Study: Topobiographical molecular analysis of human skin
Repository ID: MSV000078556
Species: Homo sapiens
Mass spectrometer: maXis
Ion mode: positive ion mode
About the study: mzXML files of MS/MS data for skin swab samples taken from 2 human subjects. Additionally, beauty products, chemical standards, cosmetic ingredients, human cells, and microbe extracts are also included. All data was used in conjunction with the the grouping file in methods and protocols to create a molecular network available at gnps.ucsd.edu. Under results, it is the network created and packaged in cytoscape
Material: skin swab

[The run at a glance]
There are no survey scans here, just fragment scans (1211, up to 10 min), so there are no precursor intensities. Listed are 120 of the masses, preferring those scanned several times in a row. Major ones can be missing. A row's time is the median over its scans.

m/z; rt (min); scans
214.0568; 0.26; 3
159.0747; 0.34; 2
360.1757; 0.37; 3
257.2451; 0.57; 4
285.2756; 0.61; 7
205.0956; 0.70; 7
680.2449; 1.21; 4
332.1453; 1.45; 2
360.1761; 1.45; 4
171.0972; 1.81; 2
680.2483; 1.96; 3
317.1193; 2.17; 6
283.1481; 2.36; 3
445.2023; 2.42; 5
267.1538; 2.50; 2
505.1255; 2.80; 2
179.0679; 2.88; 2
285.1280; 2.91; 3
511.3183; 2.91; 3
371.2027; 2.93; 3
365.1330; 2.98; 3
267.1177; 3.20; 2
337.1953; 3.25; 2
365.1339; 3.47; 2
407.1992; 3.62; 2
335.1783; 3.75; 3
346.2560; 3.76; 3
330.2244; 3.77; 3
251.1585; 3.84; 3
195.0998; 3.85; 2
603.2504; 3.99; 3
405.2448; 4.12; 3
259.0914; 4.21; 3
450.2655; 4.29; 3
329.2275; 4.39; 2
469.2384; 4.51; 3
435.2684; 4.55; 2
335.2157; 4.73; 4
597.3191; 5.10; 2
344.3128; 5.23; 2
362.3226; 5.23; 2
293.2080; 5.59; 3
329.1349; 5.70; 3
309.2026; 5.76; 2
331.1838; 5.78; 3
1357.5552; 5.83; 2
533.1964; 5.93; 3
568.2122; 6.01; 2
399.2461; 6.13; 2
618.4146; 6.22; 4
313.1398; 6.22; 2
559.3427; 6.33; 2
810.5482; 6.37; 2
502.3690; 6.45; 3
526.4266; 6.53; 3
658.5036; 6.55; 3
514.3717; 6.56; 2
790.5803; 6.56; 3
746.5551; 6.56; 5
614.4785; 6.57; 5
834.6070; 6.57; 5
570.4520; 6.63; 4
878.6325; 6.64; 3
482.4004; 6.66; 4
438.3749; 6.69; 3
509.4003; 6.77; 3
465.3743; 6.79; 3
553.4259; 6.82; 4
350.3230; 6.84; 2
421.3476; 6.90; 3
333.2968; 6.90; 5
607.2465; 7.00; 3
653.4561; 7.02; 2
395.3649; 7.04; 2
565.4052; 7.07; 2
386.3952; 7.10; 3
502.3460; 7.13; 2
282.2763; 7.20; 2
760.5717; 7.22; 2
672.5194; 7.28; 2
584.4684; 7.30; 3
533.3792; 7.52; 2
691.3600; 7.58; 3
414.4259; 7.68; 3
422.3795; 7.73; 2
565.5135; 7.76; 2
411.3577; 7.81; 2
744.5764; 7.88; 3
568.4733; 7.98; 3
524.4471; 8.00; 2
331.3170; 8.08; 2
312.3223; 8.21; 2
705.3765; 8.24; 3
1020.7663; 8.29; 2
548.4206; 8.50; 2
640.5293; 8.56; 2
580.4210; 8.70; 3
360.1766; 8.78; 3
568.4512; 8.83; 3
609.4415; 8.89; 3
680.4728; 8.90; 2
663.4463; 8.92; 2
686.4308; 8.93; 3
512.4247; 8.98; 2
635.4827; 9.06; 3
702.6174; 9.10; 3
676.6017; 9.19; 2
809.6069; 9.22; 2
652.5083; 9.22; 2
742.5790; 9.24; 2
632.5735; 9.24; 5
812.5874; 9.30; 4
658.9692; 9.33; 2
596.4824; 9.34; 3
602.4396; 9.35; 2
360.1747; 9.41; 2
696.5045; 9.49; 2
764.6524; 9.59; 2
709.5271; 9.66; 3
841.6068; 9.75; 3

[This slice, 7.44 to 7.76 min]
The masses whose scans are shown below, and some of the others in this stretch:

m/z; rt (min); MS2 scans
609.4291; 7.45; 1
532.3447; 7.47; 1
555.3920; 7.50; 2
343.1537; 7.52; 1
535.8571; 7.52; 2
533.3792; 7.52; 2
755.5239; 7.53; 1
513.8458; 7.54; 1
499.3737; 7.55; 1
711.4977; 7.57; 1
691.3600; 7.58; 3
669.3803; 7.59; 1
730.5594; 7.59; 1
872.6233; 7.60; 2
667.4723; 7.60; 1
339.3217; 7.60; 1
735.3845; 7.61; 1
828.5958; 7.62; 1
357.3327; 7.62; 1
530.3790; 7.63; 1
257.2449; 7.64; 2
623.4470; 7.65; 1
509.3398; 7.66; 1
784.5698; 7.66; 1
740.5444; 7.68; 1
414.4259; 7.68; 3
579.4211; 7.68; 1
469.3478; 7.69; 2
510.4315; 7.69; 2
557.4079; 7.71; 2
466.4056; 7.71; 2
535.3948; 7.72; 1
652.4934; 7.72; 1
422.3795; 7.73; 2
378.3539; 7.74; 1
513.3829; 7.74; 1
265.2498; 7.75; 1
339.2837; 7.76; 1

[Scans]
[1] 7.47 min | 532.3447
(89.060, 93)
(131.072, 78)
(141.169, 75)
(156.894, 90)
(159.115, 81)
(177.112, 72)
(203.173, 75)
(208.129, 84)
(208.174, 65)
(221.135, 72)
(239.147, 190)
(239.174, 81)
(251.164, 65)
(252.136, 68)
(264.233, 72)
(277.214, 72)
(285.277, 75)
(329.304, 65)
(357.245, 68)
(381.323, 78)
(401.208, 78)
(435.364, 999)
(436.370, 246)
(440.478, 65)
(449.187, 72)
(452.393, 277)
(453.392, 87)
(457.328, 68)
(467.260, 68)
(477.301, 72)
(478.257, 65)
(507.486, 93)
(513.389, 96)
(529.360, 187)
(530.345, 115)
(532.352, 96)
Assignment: Ion formula probably C24H54NO9S+. This scan alone may not settle the call. Confidence 0.67.
Assigned peaks:
  89.060 = C4H9O2+
  159.115 = C12H15+
  177.112 = C8H17O4+
  264.233 = C17H30NO+
  277.214 = C18H29O2+
  285.277 = C18H37O2+
  329.304 = C20H41O3+
  435.364 = C24H51O6+ loss of H3NO3S
Ranked candidates for C24H50O9S [M+NH4]+:
  CCCCCCCCCCCCCCOCCOCCOCCOCCOCCOS(=O)(=O)O: 0.33
  not listed: 0.67

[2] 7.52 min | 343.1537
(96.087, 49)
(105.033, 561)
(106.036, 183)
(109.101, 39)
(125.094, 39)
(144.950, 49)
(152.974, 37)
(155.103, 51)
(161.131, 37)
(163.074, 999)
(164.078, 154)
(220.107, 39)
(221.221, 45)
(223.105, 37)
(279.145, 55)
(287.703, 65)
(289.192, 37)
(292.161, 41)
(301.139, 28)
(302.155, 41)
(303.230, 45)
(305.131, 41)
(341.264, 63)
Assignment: Tentatively Di(propylene glycol) dibenzoate, CC(COCC(C)OC(=O)c1ccccc1)OC(=O)c1ccccc1 (C20H22O5, [M+H]+). Confidence 0.60. Likely class: Benzene and substituted derivatives. This scan alone may not settle the call.
Assigned peaks:
  105.033 = C7H5O+
  163.074 = C10H11O2+ loss of C10H12O3
Ranked candidates for C20H22O5 [M+H]+:
  Di(propylene glycol) dibenzoate, CC(COCC(C)OC(=O)c1ccccc1)OC(=O)c1ccccc1: 0.60
  2-(2-benzoyloxypropoxy)propyl benzoate, CC(COC(=O)c1ccccc1)OCC(C)OC(=O)c1ccccc1: 0.07
  3-(3-benzoyloxypropoxy)propyl benzoate, O=C(OCCCOCCCOC(=O)c1ccccc1)c1ccccc1: 0.06
  2-(1-benzoyloxypropan-2-yloxy)propyl benzoate, CC(COC(=O)c1ccccc1)OC(C)COC(=O)c1ccccc1: 0.06
  not listed: 0.21

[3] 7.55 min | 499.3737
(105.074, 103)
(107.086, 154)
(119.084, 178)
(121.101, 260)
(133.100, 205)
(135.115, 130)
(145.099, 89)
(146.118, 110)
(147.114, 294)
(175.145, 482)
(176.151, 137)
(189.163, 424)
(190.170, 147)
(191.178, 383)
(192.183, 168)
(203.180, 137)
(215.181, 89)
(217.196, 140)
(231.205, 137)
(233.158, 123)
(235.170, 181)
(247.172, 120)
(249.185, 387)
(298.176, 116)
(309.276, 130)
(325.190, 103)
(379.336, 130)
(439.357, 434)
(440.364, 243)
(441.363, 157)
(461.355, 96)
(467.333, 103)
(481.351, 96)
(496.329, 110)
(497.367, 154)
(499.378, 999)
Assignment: Ion formula probably C32H51O4+. Confidence 0.82. Likely class: Prenol lipids.
Assigned peaks:
  107.086 = C8H11+
  119.084 = C9H11+
  121.101 = C9H13+
  133.100 = C10H13+
  135.115 = C10H15+
  145.099 = C11H13+
  147.114 = C11H15+
  189.163 = C14H21+
  191.178 = C14H23+
  203.180 = C15H23+
  217.196 = C16H25+
  235.170 = C15H23O2+
  249.185 = C16H25O2+
  309.276 = C20H37O2+ loss of C12H14O2
  379.336 = C28H43+ loss of C4H8O4
  439.357 = C30H47O2+ loss of C2H4O2
  461.355 = C29H49O4+ loss of C3H2
  499.378 = C32H51O4+ precursor

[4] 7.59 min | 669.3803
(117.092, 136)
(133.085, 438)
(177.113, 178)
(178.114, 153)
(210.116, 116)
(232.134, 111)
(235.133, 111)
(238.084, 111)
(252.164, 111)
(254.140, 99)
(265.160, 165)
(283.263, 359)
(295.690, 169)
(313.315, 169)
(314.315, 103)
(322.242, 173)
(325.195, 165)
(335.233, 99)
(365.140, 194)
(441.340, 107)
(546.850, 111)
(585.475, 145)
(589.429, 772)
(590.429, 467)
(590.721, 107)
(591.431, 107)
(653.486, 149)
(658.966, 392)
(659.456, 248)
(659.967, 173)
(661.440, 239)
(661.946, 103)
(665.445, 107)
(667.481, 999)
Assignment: Ion formula probably C30H62NaO12S+. This scan alone may not settle the call.

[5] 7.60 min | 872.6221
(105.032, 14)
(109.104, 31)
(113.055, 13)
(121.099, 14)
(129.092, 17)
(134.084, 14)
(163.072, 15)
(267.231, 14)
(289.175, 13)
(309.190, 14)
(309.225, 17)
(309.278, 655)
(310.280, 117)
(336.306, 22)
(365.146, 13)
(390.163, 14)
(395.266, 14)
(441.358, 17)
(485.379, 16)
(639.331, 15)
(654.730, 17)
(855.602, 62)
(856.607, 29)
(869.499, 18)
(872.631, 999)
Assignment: Ion C44H90NO15+, likely [M+NH4]+ of C44H86O15; structure open. This scan alone may not settle the call. Confidence 0.73.
Assigned peaks:
  309.278 = C20H37O2+
  855.602 = C44H87O15+ loss of NH3
  872.631 = C44H90NO15+ precursor
Ranked candidates for C44H86O15 [M+NH4]+:
  CCCCCCCCC=CCCCCCCCC(=O)OCCOCCOCCOCCOCCOCCOCCOCCOCCOCCOCCOCCOCCO (in silico): 0.14
  not listed: 0.86

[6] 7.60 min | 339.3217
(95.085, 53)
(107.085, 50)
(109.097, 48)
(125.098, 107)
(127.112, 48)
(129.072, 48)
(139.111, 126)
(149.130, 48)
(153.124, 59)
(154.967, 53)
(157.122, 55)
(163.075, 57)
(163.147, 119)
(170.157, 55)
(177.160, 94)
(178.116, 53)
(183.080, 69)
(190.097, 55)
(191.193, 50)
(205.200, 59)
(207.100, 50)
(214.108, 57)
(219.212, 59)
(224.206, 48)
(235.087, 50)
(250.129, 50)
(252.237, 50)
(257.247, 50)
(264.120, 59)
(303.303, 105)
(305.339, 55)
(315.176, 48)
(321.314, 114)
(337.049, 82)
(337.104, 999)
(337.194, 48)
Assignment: Ion formula probably C22H43O2+. This scan alone may not settle the call. Some main peaks are unassigned, so the spectrum may be mixed.

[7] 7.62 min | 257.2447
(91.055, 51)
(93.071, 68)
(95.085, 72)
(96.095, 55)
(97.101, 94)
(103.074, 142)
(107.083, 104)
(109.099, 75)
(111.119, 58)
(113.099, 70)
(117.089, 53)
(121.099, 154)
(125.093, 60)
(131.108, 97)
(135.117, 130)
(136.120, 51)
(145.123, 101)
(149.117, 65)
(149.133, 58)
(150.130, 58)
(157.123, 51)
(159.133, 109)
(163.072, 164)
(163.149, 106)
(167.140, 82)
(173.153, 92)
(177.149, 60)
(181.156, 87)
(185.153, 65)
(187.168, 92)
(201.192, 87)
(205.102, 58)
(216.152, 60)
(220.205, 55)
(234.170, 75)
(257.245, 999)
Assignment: Ion formula probably C16H33O2+. This scan alone may not settle the call.

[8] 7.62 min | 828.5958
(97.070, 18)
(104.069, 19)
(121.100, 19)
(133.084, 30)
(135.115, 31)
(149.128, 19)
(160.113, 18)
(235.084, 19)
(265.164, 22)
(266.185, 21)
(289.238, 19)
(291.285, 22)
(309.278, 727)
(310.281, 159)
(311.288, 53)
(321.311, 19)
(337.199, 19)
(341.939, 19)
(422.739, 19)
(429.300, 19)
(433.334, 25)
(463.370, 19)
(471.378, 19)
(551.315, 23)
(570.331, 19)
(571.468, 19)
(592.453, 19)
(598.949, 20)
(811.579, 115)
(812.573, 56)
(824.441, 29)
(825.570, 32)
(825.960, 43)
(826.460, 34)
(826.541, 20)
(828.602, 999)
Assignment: Ion C42H86NO14+, likely [M+NH4]+ of C42H82O14; structure open. This scan alone may not settle the call. Confidence 0.80.
Assigned peaks:
  133.084 = C6H13O3+
  135.115 = C10H15+
  309.278 = C20H37O2+
  811.579 = C42H83O14+ loss of NH3
  812.573 = C41H82NO14+ loss of CH4
  828.602 = C42H86NO14+ precursor
Ranked candidates for C42H82O14 [M+NH4]+:
  CCCCCCCCC=CCCCCCCCC(=O)OCCOCCOCCOCCOCCOCCOCCOCCOCCOCCOCCOCCO: 0.41
  CCCCCCCCC=CCCCCCCCC(=O)C(O)COCCOCCOCCOCCOCCOCCOCCOCCOCCOCCOCCO: 0.03
  not listed: 0.56

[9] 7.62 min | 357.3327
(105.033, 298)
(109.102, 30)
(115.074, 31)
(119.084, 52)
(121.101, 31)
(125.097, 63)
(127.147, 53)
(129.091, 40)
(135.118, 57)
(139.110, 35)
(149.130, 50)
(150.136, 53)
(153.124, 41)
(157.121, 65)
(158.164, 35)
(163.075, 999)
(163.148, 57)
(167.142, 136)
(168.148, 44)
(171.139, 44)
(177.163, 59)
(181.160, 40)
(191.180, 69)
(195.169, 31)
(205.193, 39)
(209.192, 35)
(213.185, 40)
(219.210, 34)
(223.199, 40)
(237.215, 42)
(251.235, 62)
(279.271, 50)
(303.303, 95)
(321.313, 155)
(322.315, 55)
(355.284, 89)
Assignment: Ion C22H45O3+, likely [M+H]+ of C22H44O3; structure open.

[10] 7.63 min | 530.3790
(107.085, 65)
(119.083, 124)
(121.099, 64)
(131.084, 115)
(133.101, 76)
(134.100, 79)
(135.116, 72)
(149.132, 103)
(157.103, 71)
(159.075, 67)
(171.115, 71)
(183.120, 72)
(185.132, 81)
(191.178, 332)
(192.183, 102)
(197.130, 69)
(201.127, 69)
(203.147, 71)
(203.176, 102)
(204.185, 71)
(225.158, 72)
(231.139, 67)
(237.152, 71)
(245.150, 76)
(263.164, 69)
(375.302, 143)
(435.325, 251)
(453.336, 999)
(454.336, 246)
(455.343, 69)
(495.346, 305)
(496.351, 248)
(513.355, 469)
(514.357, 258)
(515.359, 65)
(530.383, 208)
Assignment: Ion formula probably C32H52NO5+. This scan alone may not settle the call. Confidence 0.81.
Assigned peaks:
  107.085 = C8H11+
  119.083 = C9H11+
  121.099 = C9H13+
  131.084 = C10H11+
  133.101 = C10H13+
  135.116 = C10H15+
  149.132 = C11H17+
  171.115 = C13H15+
  185.132 = C14H17+
  191.178 = C14H23+
  197.130 = C15H17+
  201.127 = C14H17O+
  203.176 = C15H23+
  231.139 = C15H19O2+
  245.150 = C16H21O2+
  263.164 = C16H23O3+
  435.325 = C30H43O2+
  453.336 = C30H45O3+ loss of C2H7NO2
  495.346 = C32H47O4+ loss of H2O + NH3
  513.355 = C32H49O5+ loss of NH3
  530.383 = C32H52NO5+ precursor
Ranked candidates for C32H48O5 [M+NH4]+:
  CC(=O)OC1CCC2(C)C(CCC3(C)C2C2OC2C24OC(=O)C5(CCC(C)(C)CC52)CCC34C)C1(C)C: 0.06
  CC(=O)OC1CCC2(C)C(CCC3(C)C2CCC2C4C(C)C5(C)OC(=O)C4(CCC23C)CC5=O)C1(C)C: 0.05
  CC(=O)OC1CCC2(C)C(CCC3(C)C2CC=C2C4CC5(C)C(=O)OC5C(O)C4(C)CCC23C)C1(C)C: 0.04
  not listed: 0.85

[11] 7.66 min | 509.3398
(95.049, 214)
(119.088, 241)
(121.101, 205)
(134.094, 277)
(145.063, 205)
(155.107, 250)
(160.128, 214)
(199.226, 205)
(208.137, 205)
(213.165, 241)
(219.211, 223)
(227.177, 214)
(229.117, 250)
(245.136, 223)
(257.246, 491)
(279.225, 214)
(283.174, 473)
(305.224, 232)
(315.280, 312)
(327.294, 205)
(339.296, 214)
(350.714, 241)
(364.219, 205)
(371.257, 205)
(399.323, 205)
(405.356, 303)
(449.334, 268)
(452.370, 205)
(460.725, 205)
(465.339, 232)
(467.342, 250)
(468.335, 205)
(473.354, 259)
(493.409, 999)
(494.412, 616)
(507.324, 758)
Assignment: Ion formula probably C27H50NaO7+. Another ion of the same compound would help confirm this.

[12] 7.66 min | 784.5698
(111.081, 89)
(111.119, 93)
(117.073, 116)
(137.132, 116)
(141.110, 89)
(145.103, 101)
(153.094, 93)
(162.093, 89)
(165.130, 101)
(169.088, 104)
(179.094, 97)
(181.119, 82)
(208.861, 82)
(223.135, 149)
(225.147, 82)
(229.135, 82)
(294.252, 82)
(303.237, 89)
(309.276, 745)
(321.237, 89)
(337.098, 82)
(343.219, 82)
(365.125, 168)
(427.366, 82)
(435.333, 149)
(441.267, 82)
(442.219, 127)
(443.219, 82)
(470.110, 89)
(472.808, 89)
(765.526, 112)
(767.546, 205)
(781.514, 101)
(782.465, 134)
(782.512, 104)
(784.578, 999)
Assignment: Ion formula probably C40H82NO13+. This scan alone may not settle the call. Confidence 0.71.
Assigned peaks:
  111.081 = C7H11O+
  137.132 = C10H17+
  181.119 = C11H17O2+
  225.147 = C13H21O3+
  309.276 = C20H37O2+
  321.237 = C20H33O3+
  435.333 = C23H47O7+
  441.267 = C20H41O10+
  767.546 = C40H79O13+ loss of NH3
  784.578 = C40H82NO13+ precursor

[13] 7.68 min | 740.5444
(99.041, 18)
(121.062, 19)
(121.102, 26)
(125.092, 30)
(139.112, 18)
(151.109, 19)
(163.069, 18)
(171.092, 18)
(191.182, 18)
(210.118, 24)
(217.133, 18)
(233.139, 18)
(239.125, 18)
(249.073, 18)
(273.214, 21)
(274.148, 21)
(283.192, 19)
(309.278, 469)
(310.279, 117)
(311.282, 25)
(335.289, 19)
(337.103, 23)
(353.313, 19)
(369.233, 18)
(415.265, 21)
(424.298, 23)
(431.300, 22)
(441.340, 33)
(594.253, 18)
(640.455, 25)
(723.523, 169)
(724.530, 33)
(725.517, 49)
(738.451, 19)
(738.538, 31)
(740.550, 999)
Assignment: Ion C38H78NO12+, likely [M+NH4]+ of C38H74O12; structure open. This scan alone may not settle the call. Confidence 0.79.
Assigned peaks:
  151.109 = C10H15O+
  309.278 = C20H37O2+
  335.289 = C22H39O2+
  640.455 = C32H66NO11+ loss of C6H12O
  723.523 = C38H75O12+ loss of NH3
  740.550 = C38H78NO12+ precursor
Ranked candidates for C38H74O12 [M+NH4]+:
  CCCCCCCCC=CCCCCCCCC(=O)OCCOCCOCCOCCOCCOCCOCCOCCOCCOCCO (in silico): 0.14
  not listed: 0.86

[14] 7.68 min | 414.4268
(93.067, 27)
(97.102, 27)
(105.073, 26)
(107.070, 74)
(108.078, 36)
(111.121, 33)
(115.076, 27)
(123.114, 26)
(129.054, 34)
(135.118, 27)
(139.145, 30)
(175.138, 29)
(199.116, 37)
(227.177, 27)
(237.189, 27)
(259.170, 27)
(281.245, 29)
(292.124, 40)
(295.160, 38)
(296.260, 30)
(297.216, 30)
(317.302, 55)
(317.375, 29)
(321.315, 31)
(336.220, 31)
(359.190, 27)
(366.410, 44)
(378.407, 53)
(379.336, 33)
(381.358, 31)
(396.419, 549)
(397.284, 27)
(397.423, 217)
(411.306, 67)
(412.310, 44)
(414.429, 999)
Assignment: Ion formula probably C26H56NO2+. This scan alone may not settle the call. Confidence 0.71.
Assigned peaks:
  97.102 = C7H13+
  115.076 = C6H11O2+
  135.118 = C10H15+
  366.410 = C25H52N+ loss of CH4O2
  378.407 = C26H52N+ loss of 2 H2O
  396.419 = C26H54NO+ loss of H2O
  414.429 = C26H56NO2+ precursor

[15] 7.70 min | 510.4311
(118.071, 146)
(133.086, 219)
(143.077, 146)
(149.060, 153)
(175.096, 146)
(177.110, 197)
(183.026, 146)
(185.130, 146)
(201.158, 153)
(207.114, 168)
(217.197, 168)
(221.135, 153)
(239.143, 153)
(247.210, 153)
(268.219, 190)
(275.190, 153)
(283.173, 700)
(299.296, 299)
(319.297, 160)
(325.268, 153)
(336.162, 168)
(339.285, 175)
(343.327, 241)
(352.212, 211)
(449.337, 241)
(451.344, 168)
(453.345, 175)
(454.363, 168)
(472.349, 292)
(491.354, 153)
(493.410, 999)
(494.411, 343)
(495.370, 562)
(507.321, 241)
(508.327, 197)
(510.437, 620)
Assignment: Ion formula probably C27H60NO7+. This scan alone may not settle the call.

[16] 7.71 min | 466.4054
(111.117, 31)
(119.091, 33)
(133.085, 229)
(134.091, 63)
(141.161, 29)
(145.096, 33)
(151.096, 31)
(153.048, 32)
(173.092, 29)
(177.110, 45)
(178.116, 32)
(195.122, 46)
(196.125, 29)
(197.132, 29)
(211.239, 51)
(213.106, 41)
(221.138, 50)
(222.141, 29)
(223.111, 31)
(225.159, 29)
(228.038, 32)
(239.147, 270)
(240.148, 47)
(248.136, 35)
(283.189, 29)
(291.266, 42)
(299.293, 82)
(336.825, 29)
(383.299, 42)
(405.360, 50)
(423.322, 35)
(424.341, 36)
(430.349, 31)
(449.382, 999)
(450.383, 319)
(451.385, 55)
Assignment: Ion C25H56NO6+, likely [M+NH4]+ of C25H52O6; structure open. Confidence 0.77.
Assigned peaks:
  195.122 = C8H19O5+
  211.239 = C15H31+
  239.147 = C10H23O6+
  449.382 = C25H53O6+ loss of NH3
Ranked candidates for C25H52O6 [M+NH4]+:
  CCCCCCCCCCCCCCCOCCOCCOCCOCCOCCO: 0.48
  CC(C)CCCC(C)CCCC(C)CCOCCOCCOCCOCCOCCO: 0.04
  not listed: 0.48

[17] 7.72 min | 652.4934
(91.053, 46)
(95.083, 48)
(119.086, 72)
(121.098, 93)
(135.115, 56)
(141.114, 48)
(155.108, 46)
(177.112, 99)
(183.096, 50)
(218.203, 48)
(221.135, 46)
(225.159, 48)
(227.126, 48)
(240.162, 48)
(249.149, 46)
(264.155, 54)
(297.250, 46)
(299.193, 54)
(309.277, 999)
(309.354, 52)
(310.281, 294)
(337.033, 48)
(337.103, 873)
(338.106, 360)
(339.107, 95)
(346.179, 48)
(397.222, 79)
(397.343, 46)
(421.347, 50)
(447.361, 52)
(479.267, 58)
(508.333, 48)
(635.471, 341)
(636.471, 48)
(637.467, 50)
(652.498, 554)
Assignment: Ion formula probably C34H70NO10+. This scan alone may not settle the call.

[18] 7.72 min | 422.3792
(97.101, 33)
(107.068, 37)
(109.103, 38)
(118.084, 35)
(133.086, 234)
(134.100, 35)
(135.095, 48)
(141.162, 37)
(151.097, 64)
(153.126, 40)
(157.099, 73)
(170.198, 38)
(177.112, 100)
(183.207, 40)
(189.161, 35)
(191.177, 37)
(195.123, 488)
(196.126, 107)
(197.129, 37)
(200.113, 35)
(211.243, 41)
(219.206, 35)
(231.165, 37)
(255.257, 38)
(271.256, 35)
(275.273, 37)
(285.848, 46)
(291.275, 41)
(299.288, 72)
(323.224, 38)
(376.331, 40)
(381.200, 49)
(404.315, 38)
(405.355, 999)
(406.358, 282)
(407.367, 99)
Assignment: Ion formula probably C23H52NO5+. This scan alone may not settle the call. Confidence 0.69.
Assigned peaks:
  151.097 = C6H15O4+
  195.123 = C8H19O5+
  211.243 = C15H31+
  405.355 = C23H49O5+ loss of NH3
Ranked candidates for C23H48O5 [M+NH4]+:
  2-[2-[2-(2-pentadecoxyethoxy)ethoxy]ethoxy]ethanol, CCCCCCCCCCCCCCCOCCOCCOCCOCCO: 0.27
  not listed: 0.73

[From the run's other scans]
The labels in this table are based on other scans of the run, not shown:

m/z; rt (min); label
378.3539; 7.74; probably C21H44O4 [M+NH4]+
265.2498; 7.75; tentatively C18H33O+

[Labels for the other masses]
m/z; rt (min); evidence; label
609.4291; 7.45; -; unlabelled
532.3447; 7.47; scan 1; tentatively C24H54NO9S+
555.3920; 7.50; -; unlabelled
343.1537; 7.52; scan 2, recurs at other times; tentatively Di(propylene glycol) dibenzoate, C20H22O5 [M+H]+, usually a lab contaminant (perhaps background, or a peak's tail)
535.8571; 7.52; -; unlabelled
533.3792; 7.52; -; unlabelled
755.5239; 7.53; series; likely a PEG-type polymer or detergent, one of a series 44.026 Da apart in neutral mass
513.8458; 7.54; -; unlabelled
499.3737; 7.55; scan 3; tentatively C32H51O4+
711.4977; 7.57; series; likely a PEG-type polymer or detergent, one of a series 44.026 Da apart in neutral mass
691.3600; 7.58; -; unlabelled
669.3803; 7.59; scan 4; tentatively C30H62NaO12S+
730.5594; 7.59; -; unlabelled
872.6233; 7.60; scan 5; probably C44H86O15 [M+NH4]+
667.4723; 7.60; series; likely a PEG-type polymer or detergent, one of a series 44.026 Da apart in neutral mass
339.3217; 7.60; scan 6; tentatively C22H43O2+ (the spectrum may be mixed)
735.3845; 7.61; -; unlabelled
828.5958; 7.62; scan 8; probably C42H82O14 [M+NH4]+
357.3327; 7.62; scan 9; probably C22H44O3 [M+H]+
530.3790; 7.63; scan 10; tentatively C32H52NO5+
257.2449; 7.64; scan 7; tentatively C16H33O2+
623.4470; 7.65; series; likely a PEG-type polymer or detergent, one of a series 44.026 Da apart in neutral mass
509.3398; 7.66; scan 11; tentatively C27H50NaO7+
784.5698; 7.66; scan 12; tentatively C40H82NO13+
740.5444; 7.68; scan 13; probably C38H74O12 [M+NH4]+
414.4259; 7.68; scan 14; tentatively C26H56NO2+
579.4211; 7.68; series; likely a PEG-type polymer or detergent, one of a series 44.026 Da apart in neutral mass
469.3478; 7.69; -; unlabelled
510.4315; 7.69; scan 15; tentatively C27H60NO7+
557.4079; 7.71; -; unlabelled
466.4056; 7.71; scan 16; probably C25H52O6 [M+NH4]+
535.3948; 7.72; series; likely a PEG-type polymer or detergent, one of a series 44.026 Da apart in neutral mass
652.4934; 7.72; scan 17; tentatively C34H70NO10+
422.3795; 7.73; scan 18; tentatively C23H52NO5+
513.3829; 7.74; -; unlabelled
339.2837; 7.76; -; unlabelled